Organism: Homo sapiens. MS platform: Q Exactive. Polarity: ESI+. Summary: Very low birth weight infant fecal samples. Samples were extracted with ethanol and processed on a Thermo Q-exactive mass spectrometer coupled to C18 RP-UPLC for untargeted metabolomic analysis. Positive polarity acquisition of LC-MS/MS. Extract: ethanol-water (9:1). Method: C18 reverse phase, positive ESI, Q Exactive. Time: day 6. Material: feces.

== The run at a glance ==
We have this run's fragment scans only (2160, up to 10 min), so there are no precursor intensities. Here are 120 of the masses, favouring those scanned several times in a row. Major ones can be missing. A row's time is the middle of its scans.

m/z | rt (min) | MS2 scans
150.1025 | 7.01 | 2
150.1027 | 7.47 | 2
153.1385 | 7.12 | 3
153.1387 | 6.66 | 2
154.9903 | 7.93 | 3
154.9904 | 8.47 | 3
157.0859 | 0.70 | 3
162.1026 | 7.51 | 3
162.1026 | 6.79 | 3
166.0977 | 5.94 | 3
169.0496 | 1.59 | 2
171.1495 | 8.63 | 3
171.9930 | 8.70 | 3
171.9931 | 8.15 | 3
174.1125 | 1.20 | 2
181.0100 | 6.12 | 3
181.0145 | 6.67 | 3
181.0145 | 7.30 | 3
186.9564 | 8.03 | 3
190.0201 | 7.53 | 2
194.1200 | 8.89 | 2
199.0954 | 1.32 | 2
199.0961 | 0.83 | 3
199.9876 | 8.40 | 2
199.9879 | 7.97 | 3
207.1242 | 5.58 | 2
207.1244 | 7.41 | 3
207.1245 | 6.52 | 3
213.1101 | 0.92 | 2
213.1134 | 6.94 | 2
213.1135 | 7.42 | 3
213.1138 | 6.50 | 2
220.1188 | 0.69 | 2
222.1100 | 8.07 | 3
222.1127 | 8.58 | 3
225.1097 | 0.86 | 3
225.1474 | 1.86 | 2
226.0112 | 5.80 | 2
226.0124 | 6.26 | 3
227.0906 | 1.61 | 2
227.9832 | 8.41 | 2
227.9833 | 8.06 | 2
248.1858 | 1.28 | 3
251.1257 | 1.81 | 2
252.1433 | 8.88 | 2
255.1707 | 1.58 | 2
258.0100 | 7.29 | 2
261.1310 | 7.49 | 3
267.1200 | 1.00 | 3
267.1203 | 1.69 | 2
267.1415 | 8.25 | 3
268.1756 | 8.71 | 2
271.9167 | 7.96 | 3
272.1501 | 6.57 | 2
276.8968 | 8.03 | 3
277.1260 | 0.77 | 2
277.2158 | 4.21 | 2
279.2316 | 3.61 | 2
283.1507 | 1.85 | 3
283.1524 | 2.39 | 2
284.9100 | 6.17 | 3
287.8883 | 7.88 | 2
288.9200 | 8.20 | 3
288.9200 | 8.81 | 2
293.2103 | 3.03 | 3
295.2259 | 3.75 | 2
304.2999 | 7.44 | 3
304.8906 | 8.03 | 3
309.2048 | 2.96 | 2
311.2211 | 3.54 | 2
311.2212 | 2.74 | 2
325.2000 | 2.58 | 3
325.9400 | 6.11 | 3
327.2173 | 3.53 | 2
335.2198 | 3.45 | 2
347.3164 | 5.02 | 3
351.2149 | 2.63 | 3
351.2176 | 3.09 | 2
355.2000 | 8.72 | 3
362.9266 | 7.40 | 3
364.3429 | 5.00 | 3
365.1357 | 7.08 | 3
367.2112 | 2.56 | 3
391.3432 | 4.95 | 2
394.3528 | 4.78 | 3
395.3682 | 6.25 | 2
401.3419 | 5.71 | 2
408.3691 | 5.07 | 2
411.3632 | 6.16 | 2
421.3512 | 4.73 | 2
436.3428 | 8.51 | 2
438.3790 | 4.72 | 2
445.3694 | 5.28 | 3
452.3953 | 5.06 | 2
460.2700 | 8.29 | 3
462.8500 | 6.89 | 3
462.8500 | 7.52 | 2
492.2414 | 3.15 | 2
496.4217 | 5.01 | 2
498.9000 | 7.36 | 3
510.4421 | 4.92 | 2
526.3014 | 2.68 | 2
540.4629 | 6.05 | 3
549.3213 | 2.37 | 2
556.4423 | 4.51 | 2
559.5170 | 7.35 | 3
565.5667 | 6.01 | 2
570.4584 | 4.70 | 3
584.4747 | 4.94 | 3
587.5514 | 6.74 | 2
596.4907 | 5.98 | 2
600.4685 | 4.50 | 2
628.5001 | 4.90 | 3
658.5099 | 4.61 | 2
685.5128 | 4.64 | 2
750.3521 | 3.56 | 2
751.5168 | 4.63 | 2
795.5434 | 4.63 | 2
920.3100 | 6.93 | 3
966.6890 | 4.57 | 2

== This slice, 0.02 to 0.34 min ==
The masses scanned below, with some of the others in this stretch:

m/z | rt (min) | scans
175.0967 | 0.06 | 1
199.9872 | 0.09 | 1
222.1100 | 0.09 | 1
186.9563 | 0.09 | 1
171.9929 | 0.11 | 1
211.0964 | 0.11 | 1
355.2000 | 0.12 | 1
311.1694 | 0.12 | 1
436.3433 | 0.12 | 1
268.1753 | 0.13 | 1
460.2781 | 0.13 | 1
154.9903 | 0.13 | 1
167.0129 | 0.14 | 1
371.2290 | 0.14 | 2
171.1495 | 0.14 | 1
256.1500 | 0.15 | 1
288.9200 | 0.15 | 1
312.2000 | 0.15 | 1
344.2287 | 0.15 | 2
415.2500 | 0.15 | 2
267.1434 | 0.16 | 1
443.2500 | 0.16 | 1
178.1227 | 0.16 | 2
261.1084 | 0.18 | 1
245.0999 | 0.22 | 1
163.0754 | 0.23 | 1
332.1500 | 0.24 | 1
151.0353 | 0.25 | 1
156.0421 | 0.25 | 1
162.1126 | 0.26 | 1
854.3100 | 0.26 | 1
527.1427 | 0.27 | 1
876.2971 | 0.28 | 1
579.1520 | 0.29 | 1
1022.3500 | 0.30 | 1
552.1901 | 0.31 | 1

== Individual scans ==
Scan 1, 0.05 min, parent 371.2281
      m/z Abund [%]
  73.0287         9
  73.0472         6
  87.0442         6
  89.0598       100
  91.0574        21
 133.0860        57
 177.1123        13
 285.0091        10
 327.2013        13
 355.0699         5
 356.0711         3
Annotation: Assigned ions: 327.2013 C14H31O8+, 177.1123 C8H17O4+, 133.0860 C6H13O3+, 89.0598 C4H9O2+, 87.0442 C4H7O2+, 73.0287 C3H5O2+. Composition C16H35O9+; not identified further. (p = 0.99)

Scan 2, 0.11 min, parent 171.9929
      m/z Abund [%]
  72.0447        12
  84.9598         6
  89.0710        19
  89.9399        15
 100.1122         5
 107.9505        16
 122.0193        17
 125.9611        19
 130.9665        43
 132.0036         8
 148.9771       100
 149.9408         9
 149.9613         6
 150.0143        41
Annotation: Reads as iron adduct ion (FeC4H8N2O2+). This scan alone may not settle the call. (p = 0.92)

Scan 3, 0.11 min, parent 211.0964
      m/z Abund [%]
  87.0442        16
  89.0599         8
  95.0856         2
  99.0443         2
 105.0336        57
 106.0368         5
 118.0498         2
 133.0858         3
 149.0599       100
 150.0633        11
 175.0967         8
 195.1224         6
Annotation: Assigned ions: 149.0599 C9H9O2+, 105.0336 C7H5O+, 89.0599 C4H9O2+, 87.0442 C4H7O2+. Tentatively 2-(2-Hydroxyethoxy)ethyl benzoate, O=C(OCCOCCO)c1ccccc1 or a related isomer (C11H14O4, [M+H]+). (p = 0.52). Class: Benzene and substituted derivatives.
Candidates for C11H14O4 [M+H]+, with the chance of each:
2-(2-Hydroxyethoxy)ethyl benzoate, O=C(OCCOCCO)c1ccccc1: 0.43
other: 0.57

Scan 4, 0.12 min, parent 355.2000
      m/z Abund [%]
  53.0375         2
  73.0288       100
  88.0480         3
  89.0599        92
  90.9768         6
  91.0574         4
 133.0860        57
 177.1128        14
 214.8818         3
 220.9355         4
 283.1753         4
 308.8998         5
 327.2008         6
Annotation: By mass alone: 89.0599 C4H9O2+, 73.0288 C3H5O2+.

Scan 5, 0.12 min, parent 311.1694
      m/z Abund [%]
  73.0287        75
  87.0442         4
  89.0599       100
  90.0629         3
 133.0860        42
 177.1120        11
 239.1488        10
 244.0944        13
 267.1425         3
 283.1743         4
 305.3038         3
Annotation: Fragments: 177.1120 C8H17O4+, 133.0860 C6H13O3+, 89.0599 C4H9O2+, 73.0287 C3H5O2+. Tentatively O=COCCOCCOCCOCCOCCOCCO or a related isomer (C13H26O8, [M+H]+). (p = 0.52).
Candidates for C13H26O8 [M+H]+, with the chance of each:
O=COCCOCCOCCOCCOCCOCCO: 0.41
O=C(O)CCOCCOCCOCCOCCOCCO: 0.03
other: 0.56

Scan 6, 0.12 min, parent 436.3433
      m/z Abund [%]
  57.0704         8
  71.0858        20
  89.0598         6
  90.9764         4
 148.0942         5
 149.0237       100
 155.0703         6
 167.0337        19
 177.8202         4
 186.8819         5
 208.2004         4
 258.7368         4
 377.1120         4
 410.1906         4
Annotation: Likely Diisononyl phthalate, CC(C)CCCCCCOC(=O)c1ccccc1C(=O)OCCCCCCC(C)C or a close isomer (C26H42O4, [M+NH4]+). (p = 0.74) Class: Benzene and substituted derivatives. This scan alone may not settle the call.

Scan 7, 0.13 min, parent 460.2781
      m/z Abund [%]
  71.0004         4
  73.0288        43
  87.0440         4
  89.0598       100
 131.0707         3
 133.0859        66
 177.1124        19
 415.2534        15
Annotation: Assigned product ions: 415.2534 C18H39O10+, 177.1124 C8H17O4+, 133.0859 C6H13O3+, 89.0598 C4H9O2+, 87.0440 C4H7O2+, 73.0288 C3H5O2+. Ion C19H42NO11+, likely [M+NH4]+ of C19H38O11; structure open. (p = 0.96).
Candidates for C19H38O11 [M+NH4]+, with the chance of each:
O=COCCOCCOCCOCCOCCOCCOCCOCCOCCO (in silico): 0.21
other: 0.79

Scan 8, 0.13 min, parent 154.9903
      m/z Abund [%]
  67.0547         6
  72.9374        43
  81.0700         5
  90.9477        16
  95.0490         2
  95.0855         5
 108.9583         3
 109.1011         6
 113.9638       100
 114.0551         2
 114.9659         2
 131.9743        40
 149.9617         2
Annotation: Reads as inorganic or metal-containing ion. (p = 0.80)

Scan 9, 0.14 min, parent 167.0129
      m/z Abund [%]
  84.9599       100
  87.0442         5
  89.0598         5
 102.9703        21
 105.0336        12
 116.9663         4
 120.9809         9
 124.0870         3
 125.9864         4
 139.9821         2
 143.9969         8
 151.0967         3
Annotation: Reads as inorganic or metal-containing ion. (p = 0.80)

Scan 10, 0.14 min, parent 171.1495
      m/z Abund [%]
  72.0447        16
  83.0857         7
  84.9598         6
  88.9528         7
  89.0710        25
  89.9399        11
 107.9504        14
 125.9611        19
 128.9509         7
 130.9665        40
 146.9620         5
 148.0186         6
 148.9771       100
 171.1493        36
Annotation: Assigned ions: 89.0710 C3H9N2O+, 83.0857 C6H11+, 72.0447 C3H6NO+. Tentative composition C9H19N2O+. Some main peaks are unassigned, so the spectrum may be mixed.

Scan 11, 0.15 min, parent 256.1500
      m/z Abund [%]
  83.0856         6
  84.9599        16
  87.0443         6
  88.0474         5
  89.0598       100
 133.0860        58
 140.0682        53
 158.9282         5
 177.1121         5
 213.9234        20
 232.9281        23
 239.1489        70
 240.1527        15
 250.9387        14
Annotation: By mass alone: 89.0598 C4H9O2+.

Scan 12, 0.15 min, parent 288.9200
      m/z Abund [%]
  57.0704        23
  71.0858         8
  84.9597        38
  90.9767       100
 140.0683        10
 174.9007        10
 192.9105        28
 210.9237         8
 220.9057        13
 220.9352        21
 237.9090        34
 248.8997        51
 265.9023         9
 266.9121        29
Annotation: Reads as inorganic or metal-containing ion. (p = 0.80)

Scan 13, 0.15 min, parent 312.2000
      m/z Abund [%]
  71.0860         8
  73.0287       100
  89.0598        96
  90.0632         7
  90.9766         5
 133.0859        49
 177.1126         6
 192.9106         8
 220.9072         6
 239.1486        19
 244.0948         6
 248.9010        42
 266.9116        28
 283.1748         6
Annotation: Ion C13H30NO7+, likely [M+NH4]+ of C13H26O7; structure open. This scan alone may not settle the call. (p = 0.76).
Candidates for C13H26O7 [M+NH4]+, with the chance of each:
O=CCCOCCOCCOCCOCCOCCO (in silico): 0.12
OCCOCCOCCOCCOCCOCC1CO1: 0.04
other: 0.84

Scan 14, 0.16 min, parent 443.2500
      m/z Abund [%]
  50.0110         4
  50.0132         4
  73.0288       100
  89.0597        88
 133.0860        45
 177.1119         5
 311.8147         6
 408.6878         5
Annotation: Appears at about the same time as scan 7, and the two masses fit one molecule, C19H38O11, as [M+NH4]+ there and [M+H]+ here. That would make the ion C19H39O11+.
Candidates for C19H38O11 [M+H]+, with the chance of each:
O=COCCOCCOCCOCCOCCOCCOCCOCCOCCO (in silico): 0.17
O=C(O)CCOCCOCCOCCOCCOCCOCCOCCOCCO: 0.05
other: 0.78

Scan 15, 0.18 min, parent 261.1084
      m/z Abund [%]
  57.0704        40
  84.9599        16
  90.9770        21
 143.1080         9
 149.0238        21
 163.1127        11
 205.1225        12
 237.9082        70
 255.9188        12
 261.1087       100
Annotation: Reads as inorganic or metal-containing ion. This scan alone may not settle the call. (p = 0.66)

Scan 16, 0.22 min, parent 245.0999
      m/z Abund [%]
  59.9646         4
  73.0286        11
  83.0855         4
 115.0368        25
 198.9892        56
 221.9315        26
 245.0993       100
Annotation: Tentative composition C9H18NaO6+. This scan alone may not settle the call.

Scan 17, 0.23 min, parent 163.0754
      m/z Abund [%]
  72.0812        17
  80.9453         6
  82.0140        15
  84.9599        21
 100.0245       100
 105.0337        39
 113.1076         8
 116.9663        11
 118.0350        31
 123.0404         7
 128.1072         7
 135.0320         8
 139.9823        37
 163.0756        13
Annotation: Tentative composition C10H11O2+. May be an in-source fragment. Some main peaks are unassigned, so the spectrum may be mixed.

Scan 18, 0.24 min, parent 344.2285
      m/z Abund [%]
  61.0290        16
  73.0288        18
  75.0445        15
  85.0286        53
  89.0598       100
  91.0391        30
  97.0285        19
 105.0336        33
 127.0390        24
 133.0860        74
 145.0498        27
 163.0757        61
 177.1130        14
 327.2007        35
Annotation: Peaks explained: 133.0860 C6H13O3+, 89.0598 C4H9O2+. Likely heptaethylene glycol, OCCOCCOCCOCCOCCOCCOCCO (C14H30O8, [M+NH4]+). (p = 0.81).
Candidates for C14H30O8 [M+NH4]+, with the chance of each:
heptaethylene glycol, OCCOCCOCCOCCOCCOCCOCCO: 0.81
other: 0.19

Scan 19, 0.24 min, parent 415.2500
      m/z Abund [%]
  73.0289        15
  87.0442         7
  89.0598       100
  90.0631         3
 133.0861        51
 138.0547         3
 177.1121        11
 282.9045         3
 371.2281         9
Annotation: Ranked ion formulas (unconfirmed): C25H35O5+ 0.11. By mass alone: 89.0598 C4H9O2+, 87.0442 C4H7O2+, 73.0289 C3H5O2+.

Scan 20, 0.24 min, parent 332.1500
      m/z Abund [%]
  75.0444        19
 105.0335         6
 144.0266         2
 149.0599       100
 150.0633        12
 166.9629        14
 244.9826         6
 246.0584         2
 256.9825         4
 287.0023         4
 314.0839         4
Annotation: Fragments: 149.0599 C9H9O2+, 105.0335 C7H5O+, 75.0444 C3H7O2+. Likely Diethylene glycol dibenzoate, O=C(OCCOCCOC(=O)c1ccccc1)c1ccccc1 (C18H18O5, [M+NH4]+). (p = 0.78).
Candidates for C18H18O5 [M+NH4]+, with the chance of each:
Diethylene glycol dibenzoate, O=C(OCCOCCOC(=O)c1ccccc1)c1ccccc1: 0.78
other: 0.22

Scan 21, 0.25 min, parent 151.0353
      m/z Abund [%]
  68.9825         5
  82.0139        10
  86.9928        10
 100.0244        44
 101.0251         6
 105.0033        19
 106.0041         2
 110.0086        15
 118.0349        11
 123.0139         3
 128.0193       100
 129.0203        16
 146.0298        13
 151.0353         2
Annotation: Reads as magnesium adduct ion (MgC5H7N2O2+). (p = 0.79)

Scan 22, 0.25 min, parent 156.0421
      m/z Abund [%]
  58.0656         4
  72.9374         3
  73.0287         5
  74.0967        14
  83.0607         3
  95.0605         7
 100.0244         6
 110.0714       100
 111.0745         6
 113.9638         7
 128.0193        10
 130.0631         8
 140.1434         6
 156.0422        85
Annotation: Tentative composition C3H11NO4P+. The call may need more than this one scan. Some main peaks are unassigned, so the spectrum may be mixed.

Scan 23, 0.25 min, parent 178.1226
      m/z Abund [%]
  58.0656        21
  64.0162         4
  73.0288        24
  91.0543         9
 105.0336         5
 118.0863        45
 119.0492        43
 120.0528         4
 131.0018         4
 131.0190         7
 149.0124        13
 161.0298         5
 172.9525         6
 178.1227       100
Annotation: Assigned ions: 119.0492 C8H7O+, 91.0543 C7H7+, 58.0656 C3H8N+. Composition C11H16NO+; not identified further.

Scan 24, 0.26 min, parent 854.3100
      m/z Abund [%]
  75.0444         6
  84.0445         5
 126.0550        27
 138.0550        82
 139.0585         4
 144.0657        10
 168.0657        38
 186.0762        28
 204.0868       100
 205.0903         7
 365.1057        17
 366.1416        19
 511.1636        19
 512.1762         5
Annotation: Fragment formulas: 204.0868 C8H14NO5+, 138.0550 C7H8NO2+. Ion C32H56NO25+, likely [M+H]+ of C32H55NO25; structure open. (p = 0.99).
Candidates for C32H55NO25 [M+H]+, with the chance of each:
CC(=O)NC1C(OC2C(O)C(CO)OC(OC3C(CO)OC(O)C(O)C3O)C2O)OC(CO)C(OC2OC(C)C(O)C(O)C2O)C1OC1OC(CO)C(O)C(O)C1O: 0.05
Glycan LNFP III, CC(=O)NC1C(OC2C(O)C(CO)OC(OC3C(CO)OC(O)C(O)C3O)C2O)OC(CO)C(OC2OC(CO)C(O)C(O)C2O)C1OC1OC(C)C(O)C(O)C1O: 0.05
CC(=O)NC1C(OC2C(CO)OC(OC3C(CO)OC(O)C(O)C3O)C(O)C2O)OC(CO)C(OC2OC(CO)C(O)C(O)C2O)C1OC1OC(C)C(O)C(O)C1O: 0.04
Lacto-N-fucopentaose-2, CC(=O)NC1C(OC2C(O)C(CO)OC(OC(C(O)CO)C(O)C(O)C=O)C2O)OC(CO)C(OC2OC(C)C(O)C(O)C2O)C1OC1OC(CO)C(O)C(O)C1O: 0.04
other: 0.82

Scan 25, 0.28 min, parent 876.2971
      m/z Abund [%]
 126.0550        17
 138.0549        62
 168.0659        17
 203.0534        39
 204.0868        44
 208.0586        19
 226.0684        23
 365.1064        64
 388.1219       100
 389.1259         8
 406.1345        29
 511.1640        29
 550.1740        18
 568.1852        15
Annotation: Comes out with scan 24, and the two masses fit one molecule, C32H55NO25, as [M+H]+ there and [M+Na]+ here. That would make the ion C32H55NNaO25+.
Candidates for C32H55NO25 [M+Na]+, with the chance of each:
Lacto-N-fucopentaose V, CC(=O)NC1C(OC2C(O)C(CO)OC(OC(C(O)CO)C(OC3OC(C)C(O)C(O)C3O)C(O)C=O)C2O)OC(CO)C(O)C1OC1OC(CO)C(O)C(O)C1O: 0.07
CC(=O)NC1C(OC2C(O)C(CO)OC(OC3C(CO)OC(OC4OC(C)C(O)C(O)C4O)C(O)C3O)C2O)OC(CO)C(O)C1OC1OC(CO)C(O)C(O)C1O: 0.04
CC(=O)NC1C(OC2C(O)C(CO)OC(OC3C(CO)OC(O)C(O)C3OC3OC(C)C(O)C(O)C3O)C2O)OC(CO)C(O)C1OC1OC(CO)C(O)C(O)C1O: 0.04
Lacto-N-fucopentaose-2, CC(=O)NC1C(OC2C(O)C(CO)OC(OC(C(O)CO)C(O)C(O)C=O)C2O)OC(CO)C(OC2OC(C)C(O)C(O)C2O)C1OC1OC(CO)C(O)C(O)C1O: 0.04
other: 0.81

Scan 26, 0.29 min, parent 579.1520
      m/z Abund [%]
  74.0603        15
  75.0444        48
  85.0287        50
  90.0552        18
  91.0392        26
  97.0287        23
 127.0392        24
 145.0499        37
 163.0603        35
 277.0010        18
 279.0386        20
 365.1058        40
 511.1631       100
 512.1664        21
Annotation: By mass alone: 91.0392 C3H7O3+, 90.0552 C3H8NO2+, 85.0287 C4H5O2+, 75.0444 C3H7O2+, 74.0603 C3H8NO+.

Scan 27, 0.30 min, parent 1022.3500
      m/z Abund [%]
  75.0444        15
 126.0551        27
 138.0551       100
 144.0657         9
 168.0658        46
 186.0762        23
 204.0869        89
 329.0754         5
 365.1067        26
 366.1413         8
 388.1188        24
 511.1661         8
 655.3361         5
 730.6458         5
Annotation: By mass alone: 144.0657 C6H10NO3+, 75.0444 C3H7O2+.

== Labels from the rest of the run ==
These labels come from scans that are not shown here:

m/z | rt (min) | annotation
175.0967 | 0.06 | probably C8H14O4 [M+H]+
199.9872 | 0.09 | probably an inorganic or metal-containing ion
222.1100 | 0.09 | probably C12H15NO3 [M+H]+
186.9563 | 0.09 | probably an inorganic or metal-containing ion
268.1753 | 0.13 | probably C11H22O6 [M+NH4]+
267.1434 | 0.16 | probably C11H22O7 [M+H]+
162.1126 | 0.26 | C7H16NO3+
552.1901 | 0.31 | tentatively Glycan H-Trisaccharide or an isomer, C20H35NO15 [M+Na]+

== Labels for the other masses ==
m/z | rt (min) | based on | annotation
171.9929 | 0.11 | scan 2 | probably an iron adduct ion
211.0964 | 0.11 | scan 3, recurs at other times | tentatively 2-(2-Hydroxyethoxy)ethyl benzoate or an isomer, C11H14O4 [M+H]+, usually a lab contaminant (perhaps background, or a peak's tail)
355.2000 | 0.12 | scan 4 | not assigned
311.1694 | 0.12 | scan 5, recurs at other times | tentatively O=COCCOCCOCCOCCOCCOCCO or an isomer, C13H26O8 [M+H]+, usually a lab contaminant (perhaps background, or a peak's tail)
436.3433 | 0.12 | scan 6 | likely Diisononyl phthalate or an isomer, C26H42O4 [M+NH4]+, usually a lab contaminant
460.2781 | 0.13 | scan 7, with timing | probably [M+NH4]+ of the molecule that gives 443.2500 (C19H38O11)
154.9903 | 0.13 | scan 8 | probably an inorganic or metal-containing ion
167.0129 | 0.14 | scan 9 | probably an inorganic or metal-containing ion
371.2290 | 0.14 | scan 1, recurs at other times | C16H35O9+ (perhaps background, or a peak's tail)
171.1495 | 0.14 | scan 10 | tentatively C9H19N2O+ (the spectrum may be mixed)
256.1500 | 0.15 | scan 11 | not assigned
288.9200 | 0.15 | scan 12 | probably an inorganic or metal-containing ion
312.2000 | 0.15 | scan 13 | probably C13H26O7 [M+NH4]+
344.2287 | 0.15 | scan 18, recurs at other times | likely heptaethylene glycol, C14H30O8 [M+NH4]+, usually a lab contaminant (perhaps background, or a peak's tail)
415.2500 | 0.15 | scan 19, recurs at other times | not assigned (perhaps background, or a peak's tail)
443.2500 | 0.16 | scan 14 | probably C19H38O11 [M+H]+
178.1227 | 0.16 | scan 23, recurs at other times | probably C11H16NO+ (perhaps background, or a peak's tail)
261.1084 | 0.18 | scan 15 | probably an inorganic or metal-containing ion
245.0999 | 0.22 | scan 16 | tentatively C9H18NaO6+
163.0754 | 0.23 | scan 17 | tentatively C10H11O2+ (the spectrum may be mixed)
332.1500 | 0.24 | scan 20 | likely Diethylene glycol dibenzoate, C18H18O5 [M+NH4]+, usually a lab contaminant
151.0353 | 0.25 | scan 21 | probably a magnesium adduct ion
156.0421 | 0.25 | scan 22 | tentatively C3H11NO4P+ (the spectrum may be mixed)
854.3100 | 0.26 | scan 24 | probably C32H55NO25 [M+H]+
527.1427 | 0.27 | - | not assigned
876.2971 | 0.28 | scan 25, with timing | probably [M+Na]+ of the molecule that gives 854.3100 (C32H55NO25)
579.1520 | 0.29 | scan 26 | not assigned
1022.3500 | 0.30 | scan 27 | not assigned

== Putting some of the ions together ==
- At 0.16 min, 2 masses probably come from one molecule, C19H38O11: 443.2500 [M+H]+ and 460.2781 [M+NH4]+.
- At 0.26 min, 2 masses probably come from one molecule, C32H55NO25: 854.3100 [M+H]+ and 876.2971 [M+Na]+.